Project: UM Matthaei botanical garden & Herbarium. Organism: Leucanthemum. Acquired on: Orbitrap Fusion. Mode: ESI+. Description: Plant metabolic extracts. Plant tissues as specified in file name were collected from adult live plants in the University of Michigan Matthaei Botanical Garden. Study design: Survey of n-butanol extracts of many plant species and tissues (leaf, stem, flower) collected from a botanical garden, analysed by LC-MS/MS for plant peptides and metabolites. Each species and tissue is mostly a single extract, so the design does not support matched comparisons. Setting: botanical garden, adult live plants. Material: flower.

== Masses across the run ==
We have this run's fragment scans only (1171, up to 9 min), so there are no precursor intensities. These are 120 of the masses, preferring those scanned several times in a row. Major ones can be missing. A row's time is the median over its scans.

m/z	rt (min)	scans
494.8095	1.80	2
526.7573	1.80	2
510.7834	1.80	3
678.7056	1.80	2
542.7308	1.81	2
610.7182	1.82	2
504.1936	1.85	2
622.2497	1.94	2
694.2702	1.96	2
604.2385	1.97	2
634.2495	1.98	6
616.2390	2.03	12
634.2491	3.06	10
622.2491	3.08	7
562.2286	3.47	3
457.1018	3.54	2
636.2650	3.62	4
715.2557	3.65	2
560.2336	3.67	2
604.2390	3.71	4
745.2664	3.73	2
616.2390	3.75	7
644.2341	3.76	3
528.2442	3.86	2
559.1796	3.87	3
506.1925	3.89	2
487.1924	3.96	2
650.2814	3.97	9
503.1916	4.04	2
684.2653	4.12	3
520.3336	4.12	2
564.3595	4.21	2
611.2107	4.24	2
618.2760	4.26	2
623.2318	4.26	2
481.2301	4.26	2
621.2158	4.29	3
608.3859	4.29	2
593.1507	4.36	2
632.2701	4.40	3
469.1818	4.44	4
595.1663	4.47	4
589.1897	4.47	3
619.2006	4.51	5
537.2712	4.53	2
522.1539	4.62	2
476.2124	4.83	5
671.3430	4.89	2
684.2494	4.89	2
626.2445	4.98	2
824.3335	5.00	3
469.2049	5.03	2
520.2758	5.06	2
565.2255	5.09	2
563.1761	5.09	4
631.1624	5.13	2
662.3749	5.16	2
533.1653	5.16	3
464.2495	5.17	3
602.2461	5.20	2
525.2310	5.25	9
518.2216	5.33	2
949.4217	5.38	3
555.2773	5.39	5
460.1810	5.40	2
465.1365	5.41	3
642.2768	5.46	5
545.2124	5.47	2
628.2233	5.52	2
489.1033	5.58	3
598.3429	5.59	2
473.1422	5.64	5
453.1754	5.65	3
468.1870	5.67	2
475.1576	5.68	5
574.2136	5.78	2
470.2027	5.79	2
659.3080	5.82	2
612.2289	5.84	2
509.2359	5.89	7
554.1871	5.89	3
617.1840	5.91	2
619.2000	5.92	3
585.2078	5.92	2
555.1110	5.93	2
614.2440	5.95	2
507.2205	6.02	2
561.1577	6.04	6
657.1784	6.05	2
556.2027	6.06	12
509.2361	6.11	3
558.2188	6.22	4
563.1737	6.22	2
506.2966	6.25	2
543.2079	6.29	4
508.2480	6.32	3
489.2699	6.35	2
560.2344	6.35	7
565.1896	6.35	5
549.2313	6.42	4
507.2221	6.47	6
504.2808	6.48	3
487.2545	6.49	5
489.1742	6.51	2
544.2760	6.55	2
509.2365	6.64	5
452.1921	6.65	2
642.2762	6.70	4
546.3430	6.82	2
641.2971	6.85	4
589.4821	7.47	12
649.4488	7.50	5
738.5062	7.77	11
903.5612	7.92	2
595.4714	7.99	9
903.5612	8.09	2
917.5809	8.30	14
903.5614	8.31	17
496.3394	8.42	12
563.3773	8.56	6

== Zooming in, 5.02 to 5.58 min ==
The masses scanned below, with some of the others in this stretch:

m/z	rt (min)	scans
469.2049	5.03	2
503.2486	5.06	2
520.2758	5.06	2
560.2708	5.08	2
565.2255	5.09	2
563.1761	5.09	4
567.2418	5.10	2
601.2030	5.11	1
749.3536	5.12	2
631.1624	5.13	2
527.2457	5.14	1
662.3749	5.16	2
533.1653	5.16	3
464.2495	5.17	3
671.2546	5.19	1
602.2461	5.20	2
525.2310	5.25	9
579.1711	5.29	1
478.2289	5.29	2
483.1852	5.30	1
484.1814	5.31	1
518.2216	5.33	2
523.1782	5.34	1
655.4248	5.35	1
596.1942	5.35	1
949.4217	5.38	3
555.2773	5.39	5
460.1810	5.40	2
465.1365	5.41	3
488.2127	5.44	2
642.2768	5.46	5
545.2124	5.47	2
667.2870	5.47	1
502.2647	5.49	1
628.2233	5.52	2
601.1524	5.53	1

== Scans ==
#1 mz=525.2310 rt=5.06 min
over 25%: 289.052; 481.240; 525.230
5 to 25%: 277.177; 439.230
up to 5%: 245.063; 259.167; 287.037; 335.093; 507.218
Likely formula C24H38O11 ([M+Na]+, ion C24H38NaO11+).
Peak assignments:
525.230 C24H38NaO11+ (precursor)
481.240 C23H38NaO9+
439.230 C21H36NaO8+
289.052 C9H14NaO9+
287.037 C9H12NaO9+
277.177 C15H26NaO3+
259.167 C15H24NaO2+
245.063 C8H14NaO7+

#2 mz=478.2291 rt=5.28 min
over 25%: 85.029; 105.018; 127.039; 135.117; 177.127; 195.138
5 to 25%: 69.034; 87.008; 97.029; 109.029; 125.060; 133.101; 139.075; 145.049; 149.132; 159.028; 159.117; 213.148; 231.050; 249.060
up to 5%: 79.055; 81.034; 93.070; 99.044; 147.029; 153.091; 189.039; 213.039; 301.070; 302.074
Likely formula C21H32O11 ([M+NH4]+, ion C21H36NO11+).
Peak assignments:
302.074 C8H16NO11+
249.060 C9H13O8+
231.050 C9H11O7+
213.148 C12H21O3+
213.039 C9H9O6+
195.138 C12H19O2+
177.127 C12H17O+
159.117 C12H15+
159.028 C6H7O5+
149.132 C11H17+
145.049 C6H9O4+
139.075 C8H11O2+
135.117 C10H15+
133.101 C10H13+
127.039 C6H7O3+
125.060 C7H9O2+
109.029 C6H5O2+
105.018 C3H5O4+
99.044 C5H7O2+
97.029 C5H5O2+
87.008 C3H3O3+
85.029 C4H5O2+
69.034 C4H5O+
Possible structures for C21H32O11 [M+NH4]+ (probability):
CCC=CCC1C(CC(=O)O)CCC1OC1OC(COC(=O)CC(=O)O)C(O)C(O)C1O (in silico), p=12%
not listed, p=88%

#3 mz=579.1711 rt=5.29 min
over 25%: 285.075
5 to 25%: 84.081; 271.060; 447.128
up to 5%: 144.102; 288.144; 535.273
Likely formula C27H30O14 ([M+H]+, ion C27H31O14+).
Peak assignments:
447.128 C22H23O10+
285.075 C16H13O5+
271.060 C15H11O5+

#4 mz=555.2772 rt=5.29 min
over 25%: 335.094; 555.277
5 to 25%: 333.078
Likely formula C26H44O11 ([M+Na]+, ion C26H44NaO11+).
Peak assignments:
555.277 C26H44NaO11+ (precursor)
335.094 C11H20NaO10+
333.078 C11H18NaO10+

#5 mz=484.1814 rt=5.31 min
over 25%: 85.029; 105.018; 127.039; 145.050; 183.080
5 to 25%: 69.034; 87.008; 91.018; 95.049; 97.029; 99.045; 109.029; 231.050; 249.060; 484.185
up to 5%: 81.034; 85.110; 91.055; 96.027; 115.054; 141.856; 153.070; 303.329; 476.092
Likely formula C22H26O11 ([M+NH4]+, ion C22H30NO11+).
Peak assignments:
484.185 C22H30NO11+ (precursor)
249.060 C9H13O8+
231.050 C9H11O7+
183.080 C13H11O+
153.070 C12H9+
145.050 C6H9O4+
127.039 C6H7O3+
115.054 C9H7+
109.029 C6H5O2+
105.018 C3H5O4+
99.045 C5H7O2+
97.029 C5H5O2+
95.049 C6H7O+
91.055 C7H7+
87.008 C3H3O3+
85.029 C4H5O2+
69.034 C4H5O+

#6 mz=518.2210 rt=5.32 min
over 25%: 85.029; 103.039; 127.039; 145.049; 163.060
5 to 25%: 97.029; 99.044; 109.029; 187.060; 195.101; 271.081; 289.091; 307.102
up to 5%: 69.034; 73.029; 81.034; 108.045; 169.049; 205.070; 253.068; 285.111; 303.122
Level 3: related to the [M+NH4]+ ion of 2-(hydroxymethyl)-6-[[3,4,5-trihydroxy-6-(4-prop-2-enylphenoxy)oxan-2-yl]methoxy]oxane-3,4,5-triol, C=CCc1ccc(OC2OC(COC3OC(CO)C(O)C(O)C3O)C(O)C(O)C2O)cc1, with +C2H2O (+42.0106 Da). That gives C23H32O12 ([M+NH4]+). The scaffold is a hypothesis.
Peak assignments:
289.091 C12H17O8+
271.081 C12H15O7+
205.070 C8H13O6+
187.060 C8H11O5+
169.049 C8H9O4+
163.060 C6H11O5+
145.049 C6H9O4+
127.039 C6H7O3+
109.029 C6H5O2+
103.039 C4H7O3+
99.044 C5H7O2+
97.029 C5H5O2+
85.029 C4H5O2+
81.034 C5H5O+
73.029 C3H5O2+
69.034 C4H5O+

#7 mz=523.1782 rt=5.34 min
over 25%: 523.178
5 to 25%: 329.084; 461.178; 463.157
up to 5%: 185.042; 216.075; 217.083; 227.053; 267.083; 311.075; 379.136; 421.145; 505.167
Comes out with scan 6, and the two masses fit one molecule, C23H32O12, as [M+NH4]+ there and [M+Na]+ here. So this ion is probably C23H32NaO12+.
Peak assignments:
523.178 C23H32NaO12+ (precursor)
505.167 C23H30NaO11+
463.157 C21H28NaO10+
461.178 C22H30NaO9+
421.145 C19H26NaO9+
379.136 C17H24NaO8+
329.084 C12H18NaO9+
267.083 C11H16NaO6+
227.053 C8H12NaO6+
217.083 C11H14NaO3+
216.075 C11H13NaO3+•
185.042 C6H10NaO5+
Possible structures for C23H32O12 [M+Na]+ (probability):
CC=Cc1cc(OC)c(OC2OC(COC(=O)CC(C)(O)CC(=O)O)C(O)C(O)C2O)c(OC)c1 (in silico), p=17%
not listed, p=83%

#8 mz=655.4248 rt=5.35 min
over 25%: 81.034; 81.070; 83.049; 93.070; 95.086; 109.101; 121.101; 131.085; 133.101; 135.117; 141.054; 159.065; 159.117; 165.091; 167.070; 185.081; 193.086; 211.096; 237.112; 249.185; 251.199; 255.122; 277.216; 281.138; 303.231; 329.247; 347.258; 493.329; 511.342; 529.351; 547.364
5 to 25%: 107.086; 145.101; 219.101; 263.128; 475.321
Small ions: 159.117 C12H15+, 145.101 C11H13+, 135.117 C10H15+, 133.101 C10H13+, 131.085 C10H11+, 121.101 C9H13+, 109.101 C8H13+, 107.086 C8H11+, 95.086 C7H11+, 93.070 C7H9+, 81.070 C6H9+. Formula candidates: C39H59O8+, score 0.08.

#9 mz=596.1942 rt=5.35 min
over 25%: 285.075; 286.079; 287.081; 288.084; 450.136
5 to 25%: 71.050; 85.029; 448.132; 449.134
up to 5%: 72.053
Appears at about the same time as scan 3, and the two masses fit one molecule, C27H30O14, as [M+H]+ there and [M+NH4]+ here. Without that clue: Mass differences fit C6H10O4 to 450.136. Small ions: 85.029 C4H5O2+.

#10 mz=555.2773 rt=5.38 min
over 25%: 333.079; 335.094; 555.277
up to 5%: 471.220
Likely formula C26H44O11 ([M+Na]+, ion C26H44NaO11+). Likely class: Prenol lipids.
Peak assignments:
555.277 C26H44NaO11+ (precursor)
335.094 C11H20NaO10+
333.079 C11H18NaO10+

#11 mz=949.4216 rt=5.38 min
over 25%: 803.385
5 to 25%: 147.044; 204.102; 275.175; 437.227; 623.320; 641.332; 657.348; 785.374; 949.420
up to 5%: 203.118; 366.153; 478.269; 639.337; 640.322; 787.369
Likely formula C52H60N4O13 ([M+H]+, ion C52H61N4O13+). Likely class: Organooxygen compounds.
Peak assignments:
949.420 C52H61N4O13+ (precursor)
275.175 C16H23N2O2+
204.102 C12H14NO2+
147.044 C9H7O2+

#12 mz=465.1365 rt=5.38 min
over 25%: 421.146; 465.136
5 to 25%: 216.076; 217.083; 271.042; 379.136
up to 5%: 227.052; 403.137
Likely formula C20H26O11 ([M+Na]+, ion C20H26NaO11+).
Peak assignments:
465.136 C20H26NaO11+ (precursor)
421.146 C19H26NaO9+
379.136 C17H24NaO8+
271.042 C9H12NaO8+
227.052 C8H12NaO6+
217.083 C11H14NaO3+
216.076 C11H13NaO3+•
Possible structures for C20H26O11 [M+Na]+ (probability):
CC=Cc1cc(OC)c(OC2OC(COC(=O)CC(=O)O)C(O)C(O)C2O)c(OC)c1 (in silico), p=18%
not listed, p=82%

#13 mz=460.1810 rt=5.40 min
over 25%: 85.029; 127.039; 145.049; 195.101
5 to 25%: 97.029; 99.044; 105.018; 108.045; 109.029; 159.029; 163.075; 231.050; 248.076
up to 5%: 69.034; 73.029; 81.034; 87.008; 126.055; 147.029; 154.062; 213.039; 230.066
Appears at about the same time as scan 12, and together they fit one molecule, C20H26O11, as [M+Na]+ there and [M+NH4]+ here. So this ion is probably C20H30NO11+.
Peak assignments:
248.076 C9H14NO7+
231.050 C9H11O7+
195.101 C11H15O3+
163.075 C10H11O2+
159.029 C6H7O5+
145.049 C6H9O4+
127.039 C6H7O3+
109.029 C6H5O2+
105.018 C3H5O4+
99.044 C5H7O2+
97.029 C5H5O2+
87.008 C3H3O3+
85.029 C4H5O2+
69.034 C4H5O+
Possible structures for C20H26O11 [M+NH4]+ (probability):
C=CCc1cc(OC)c(OC2OC(COC(=O)CC(=O)O)C(O)C(O)C2O)c(OC)c1 (in silico), p=11%
not listed, p=89%

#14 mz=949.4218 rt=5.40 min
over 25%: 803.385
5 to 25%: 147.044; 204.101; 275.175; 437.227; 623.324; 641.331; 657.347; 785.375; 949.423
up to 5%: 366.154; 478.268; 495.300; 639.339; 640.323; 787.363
Likely formula C52H60N4O13 ([M+H]+, ion C52H61N4O13+). Likely class: Organooxygen compounds.
Peak assignments:
949.423 C52H61N4O13+ (precursor)
275.175 C16H23N2O2+
204.101 C12H14NO2+
147.044 C9H7O2+

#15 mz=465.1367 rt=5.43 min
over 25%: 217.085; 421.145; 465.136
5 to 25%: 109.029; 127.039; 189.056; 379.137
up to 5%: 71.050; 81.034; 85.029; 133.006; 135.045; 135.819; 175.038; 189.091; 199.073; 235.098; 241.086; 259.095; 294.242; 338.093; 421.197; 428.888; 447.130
Tentative composition C20H26NaO11+.
Peak assignments:
465.136 C20H26NaO11+ (precursor)
447.130 C20H24NaO10+
421.145 C19H26NaO9+
379.137 C17H24NaO8+
241.086 C15H13O3+
235.098 C13H15O4+
199.073 C11H12NaO2+
189.091 C12H13O2+
189.056 C11H9O3+
135.045 C8H7O2+
127.039 C6H7O3+
109.029 C6H5O2+
85.029 C4H5O2+
81.034 C5H5O+
71.050 C4H7O+

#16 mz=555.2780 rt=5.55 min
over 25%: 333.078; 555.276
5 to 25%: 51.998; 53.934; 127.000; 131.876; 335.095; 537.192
Tentative composition C26H44NaO11+.
Peak assignments:
555.276 C26H44NaO11+ (precursor)
333.078 C11H18NaO10+
127.000 C3H4NaO4+

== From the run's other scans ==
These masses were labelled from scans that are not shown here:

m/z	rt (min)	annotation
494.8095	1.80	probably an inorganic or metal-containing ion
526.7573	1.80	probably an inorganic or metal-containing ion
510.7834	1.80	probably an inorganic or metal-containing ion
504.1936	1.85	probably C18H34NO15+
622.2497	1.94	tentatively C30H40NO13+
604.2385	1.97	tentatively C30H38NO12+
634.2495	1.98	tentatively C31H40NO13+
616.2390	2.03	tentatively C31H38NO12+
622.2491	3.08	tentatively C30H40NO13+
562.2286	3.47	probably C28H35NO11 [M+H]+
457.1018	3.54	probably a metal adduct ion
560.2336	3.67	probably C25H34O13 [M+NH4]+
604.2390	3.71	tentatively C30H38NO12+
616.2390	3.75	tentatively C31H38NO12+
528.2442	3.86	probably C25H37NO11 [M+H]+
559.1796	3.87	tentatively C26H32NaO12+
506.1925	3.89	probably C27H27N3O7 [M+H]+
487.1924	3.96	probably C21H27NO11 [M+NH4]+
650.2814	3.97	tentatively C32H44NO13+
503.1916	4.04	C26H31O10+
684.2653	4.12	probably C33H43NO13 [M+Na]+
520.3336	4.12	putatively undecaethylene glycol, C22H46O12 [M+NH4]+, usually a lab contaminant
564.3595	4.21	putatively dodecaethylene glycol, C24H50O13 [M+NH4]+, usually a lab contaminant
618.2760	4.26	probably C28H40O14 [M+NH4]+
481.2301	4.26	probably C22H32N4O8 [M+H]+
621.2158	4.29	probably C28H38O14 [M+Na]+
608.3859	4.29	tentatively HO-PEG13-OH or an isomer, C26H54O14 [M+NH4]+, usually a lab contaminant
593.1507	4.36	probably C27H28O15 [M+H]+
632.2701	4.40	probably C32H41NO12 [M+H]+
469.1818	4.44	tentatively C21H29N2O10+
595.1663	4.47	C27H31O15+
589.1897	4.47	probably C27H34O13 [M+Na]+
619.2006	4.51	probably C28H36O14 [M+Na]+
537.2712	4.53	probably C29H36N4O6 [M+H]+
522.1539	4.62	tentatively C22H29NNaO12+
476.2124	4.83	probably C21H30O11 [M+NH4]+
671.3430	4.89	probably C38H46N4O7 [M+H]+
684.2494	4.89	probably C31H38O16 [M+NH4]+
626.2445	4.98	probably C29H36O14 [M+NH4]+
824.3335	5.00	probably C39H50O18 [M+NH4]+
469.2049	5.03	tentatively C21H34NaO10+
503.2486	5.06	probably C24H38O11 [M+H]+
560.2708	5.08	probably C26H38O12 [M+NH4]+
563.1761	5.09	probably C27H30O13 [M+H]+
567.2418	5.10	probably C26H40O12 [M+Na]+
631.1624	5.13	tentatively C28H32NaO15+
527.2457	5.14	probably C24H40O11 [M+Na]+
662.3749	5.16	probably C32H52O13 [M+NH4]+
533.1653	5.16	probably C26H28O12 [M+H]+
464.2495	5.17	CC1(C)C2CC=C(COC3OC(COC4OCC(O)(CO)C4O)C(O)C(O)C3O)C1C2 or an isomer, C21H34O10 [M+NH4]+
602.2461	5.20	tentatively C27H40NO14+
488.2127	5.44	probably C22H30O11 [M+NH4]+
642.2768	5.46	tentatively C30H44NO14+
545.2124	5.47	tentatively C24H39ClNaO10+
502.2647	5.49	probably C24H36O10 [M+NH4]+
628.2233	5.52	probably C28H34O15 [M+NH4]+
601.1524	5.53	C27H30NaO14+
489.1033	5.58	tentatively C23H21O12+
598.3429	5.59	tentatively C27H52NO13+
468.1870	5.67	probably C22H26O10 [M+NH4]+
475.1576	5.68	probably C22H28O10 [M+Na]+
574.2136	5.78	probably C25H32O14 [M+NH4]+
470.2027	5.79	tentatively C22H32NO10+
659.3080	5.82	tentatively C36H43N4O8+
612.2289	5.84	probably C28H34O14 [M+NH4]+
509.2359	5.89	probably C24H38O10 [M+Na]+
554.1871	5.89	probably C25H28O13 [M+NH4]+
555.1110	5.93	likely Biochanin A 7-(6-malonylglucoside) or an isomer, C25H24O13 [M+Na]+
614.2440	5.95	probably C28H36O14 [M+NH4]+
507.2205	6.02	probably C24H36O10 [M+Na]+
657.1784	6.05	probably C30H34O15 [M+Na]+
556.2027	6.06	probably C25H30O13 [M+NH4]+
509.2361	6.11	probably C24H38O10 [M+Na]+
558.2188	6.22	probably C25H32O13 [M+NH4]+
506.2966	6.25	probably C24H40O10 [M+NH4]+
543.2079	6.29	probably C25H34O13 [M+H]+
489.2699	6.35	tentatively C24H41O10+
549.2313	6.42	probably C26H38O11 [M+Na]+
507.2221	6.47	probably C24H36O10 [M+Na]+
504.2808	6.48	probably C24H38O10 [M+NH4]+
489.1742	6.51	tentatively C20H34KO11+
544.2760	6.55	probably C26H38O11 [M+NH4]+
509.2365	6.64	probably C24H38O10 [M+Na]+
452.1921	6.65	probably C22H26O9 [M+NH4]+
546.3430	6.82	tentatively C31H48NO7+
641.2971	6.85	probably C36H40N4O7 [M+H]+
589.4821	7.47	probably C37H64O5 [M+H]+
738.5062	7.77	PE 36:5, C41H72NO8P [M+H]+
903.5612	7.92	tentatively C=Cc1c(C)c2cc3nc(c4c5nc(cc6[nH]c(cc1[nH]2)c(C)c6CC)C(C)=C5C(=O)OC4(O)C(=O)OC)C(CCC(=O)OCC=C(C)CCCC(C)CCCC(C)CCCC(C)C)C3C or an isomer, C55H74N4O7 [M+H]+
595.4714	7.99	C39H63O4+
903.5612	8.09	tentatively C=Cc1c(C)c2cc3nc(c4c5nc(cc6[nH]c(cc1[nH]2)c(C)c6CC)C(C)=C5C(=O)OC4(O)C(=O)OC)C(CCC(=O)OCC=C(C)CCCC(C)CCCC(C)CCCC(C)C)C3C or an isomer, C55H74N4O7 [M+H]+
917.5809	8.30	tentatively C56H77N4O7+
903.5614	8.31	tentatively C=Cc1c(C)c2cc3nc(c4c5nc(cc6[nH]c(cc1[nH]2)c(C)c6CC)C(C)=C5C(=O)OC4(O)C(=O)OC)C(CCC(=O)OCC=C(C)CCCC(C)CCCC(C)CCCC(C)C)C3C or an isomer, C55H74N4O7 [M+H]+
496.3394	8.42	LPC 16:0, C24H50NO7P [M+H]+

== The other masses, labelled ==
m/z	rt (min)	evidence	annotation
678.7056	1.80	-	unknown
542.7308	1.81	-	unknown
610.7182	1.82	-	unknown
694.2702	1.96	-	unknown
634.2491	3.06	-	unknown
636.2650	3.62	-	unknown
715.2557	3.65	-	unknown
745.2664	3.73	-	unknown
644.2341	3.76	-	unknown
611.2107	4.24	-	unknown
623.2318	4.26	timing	probably [M+Na]+ of the molecule that gives 618.2760 (C28H40O14)
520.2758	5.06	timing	probably [M+NH4]+ of the molecule that gives 503.2486 (C24H38O11)
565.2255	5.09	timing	probably [M+Na]+ of the molecule that gives 560.2708 (C26H38O12)
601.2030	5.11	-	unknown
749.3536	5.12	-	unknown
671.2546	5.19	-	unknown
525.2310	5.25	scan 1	probably C24H38O11 [M+Na]+
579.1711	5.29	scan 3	probably C27H30O14 [M+H]+
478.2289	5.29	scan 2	probably C21H32O11 [M+NH4]+
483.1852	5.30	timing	probably [M+Na]+ of the molecule that gives 478.2289 (C21H32O11)
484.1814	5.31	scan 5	probably C22H26O11 [M+NH4]+
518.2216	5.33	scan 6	probably C23H32O12 [M+NH4]+
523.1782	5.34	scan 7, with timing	probably [M+Na]+ of the molecule that gives 518.2216 (C23H32O12)
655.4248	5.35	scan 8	unknown
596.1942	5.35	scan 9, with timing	probably [M+NH4]+ of the molecule that gives 579.1711 (C27H30O14)
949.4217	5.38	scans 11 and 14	probably C52H60N4O13 [M+H]+
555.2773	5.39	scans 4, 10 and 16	probably C26H44O11 [M+Na]+
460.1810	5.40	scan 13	probably C20H26O11 [M+NH4]+
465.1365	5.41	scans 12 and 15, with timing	probably [M+Na]+ of the molecule that gives 460.1810 (C20H26O11)
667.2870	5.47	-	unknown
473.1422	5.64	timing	probably [M+Na]+ of the molecule that gives 468.1870 (C22H26O10)
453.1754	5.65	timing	probably [M+H]+ of the molecule that gives 475.1576 (C22H28O10)
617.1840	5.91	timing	probably [M+Na]+ of the molecule that gives 612.2289 (C28H34O14)
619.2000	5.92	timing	probably [M+Na]+ of the molecule that gives 614.2440 (C28H36O14)
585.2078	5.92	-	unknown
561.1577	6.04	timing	probably [M+Na]+ of the molecule that gives 556.2027 (C25H30O13)
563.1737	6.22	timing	probably [M+Na]+ of the molecule that gives 558.2188 (C25H32O13)
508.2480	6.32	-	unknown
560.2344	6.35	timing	probably [M+NH4]+ of the molecule that gives 543.2079 (C25H34O13)
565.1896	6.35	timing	probably [M+Na]+ of the molecule that gives 543.2079 (C25H34O13)
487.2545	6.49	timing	probably [M+H]+ of the molecule that gives 504.2808 (C24H38O10)
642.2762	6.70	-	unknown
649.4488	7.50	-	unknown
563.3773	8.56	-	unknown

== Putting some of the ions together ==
- At 4.26 min, 2 masses probably come from one molecule, C28H40O14: 618.2760 [M+NH4]+ and 623.2318 [M+Na]+.
- At 5.06 min, 2 masses probably come from one molecule, C24H38O11: 503.2486 [M+H]+ and 520.2758 [M+NH4]+.
- At 5.08 min, 2 masses probably come from one molecule, C26H38O12: 560.2708 [M+NH4]+ and 565.2255 [M+Na]+.
- At 5.29 min, 2 masses probably come from one molecule, C27H30O14: 579.1711 [M+H]+ and 596.1942 [M+NH4]+.
- At 5.29 min, 2 masses probably come from one molecule, C21H32O11: 478.2289 [M+NH4]+ and 483.1852 [M+Na]+.
- At 5.33 min, 2 masses probably come from one molecule, C23H32O12: 518.2216 [M+NH4]+ and 523.1782 [M+Na]+.
- At 5.40 min, 2 masses probably come from one molecule, C20H26O11: 460.1810 [M+NH4]+ and 465.1365 [M+Na]+.
- At 5.67 min, 2 masses probably come from one molecule, C22H26O10: 468.1870 [M+NH4]+ and 473.1422 [M+Na]+.
- At 5.68 min, 2 masses probably come from one molecule, C22H28O10: 475.1576 [M+Na]+ and 453.1754 [M+H]+.
- At 5.84 min, 2 masses probably come from one molecule, C28H34O14: 612.2289 [M+NH4]+ and 617.1840 [M+Na]+.
- At 5.95 min, 2 masses probably come from one molecule, C28H36O14: 614.2440 [M+NH4]+ and 619.2000 [M+Na]+.
- At 6.06 min, 2 masses probably come from one molecule, C25H30O13: 556.2027 [M+NH4]+ and 561.1577 [M+Na]+.
- At 6.22 min, 2 masses probably come from one molecule, C25H32O13: 558.2188 [M+NH4]+ and 563.1737 [M+Na]+.
- At 6.29 min, 3 masses probably come from one molecule, C25H34O13: 543.2079 [M+H]+, 565.1896 [M+Na]+ and 560.2344 [M+NH4]+.
- At 6.48 min, 2 masses probably come from one molecule, C24H38O10: 504.2808 [M+NH4]+ and 487.2545 [M+H]+.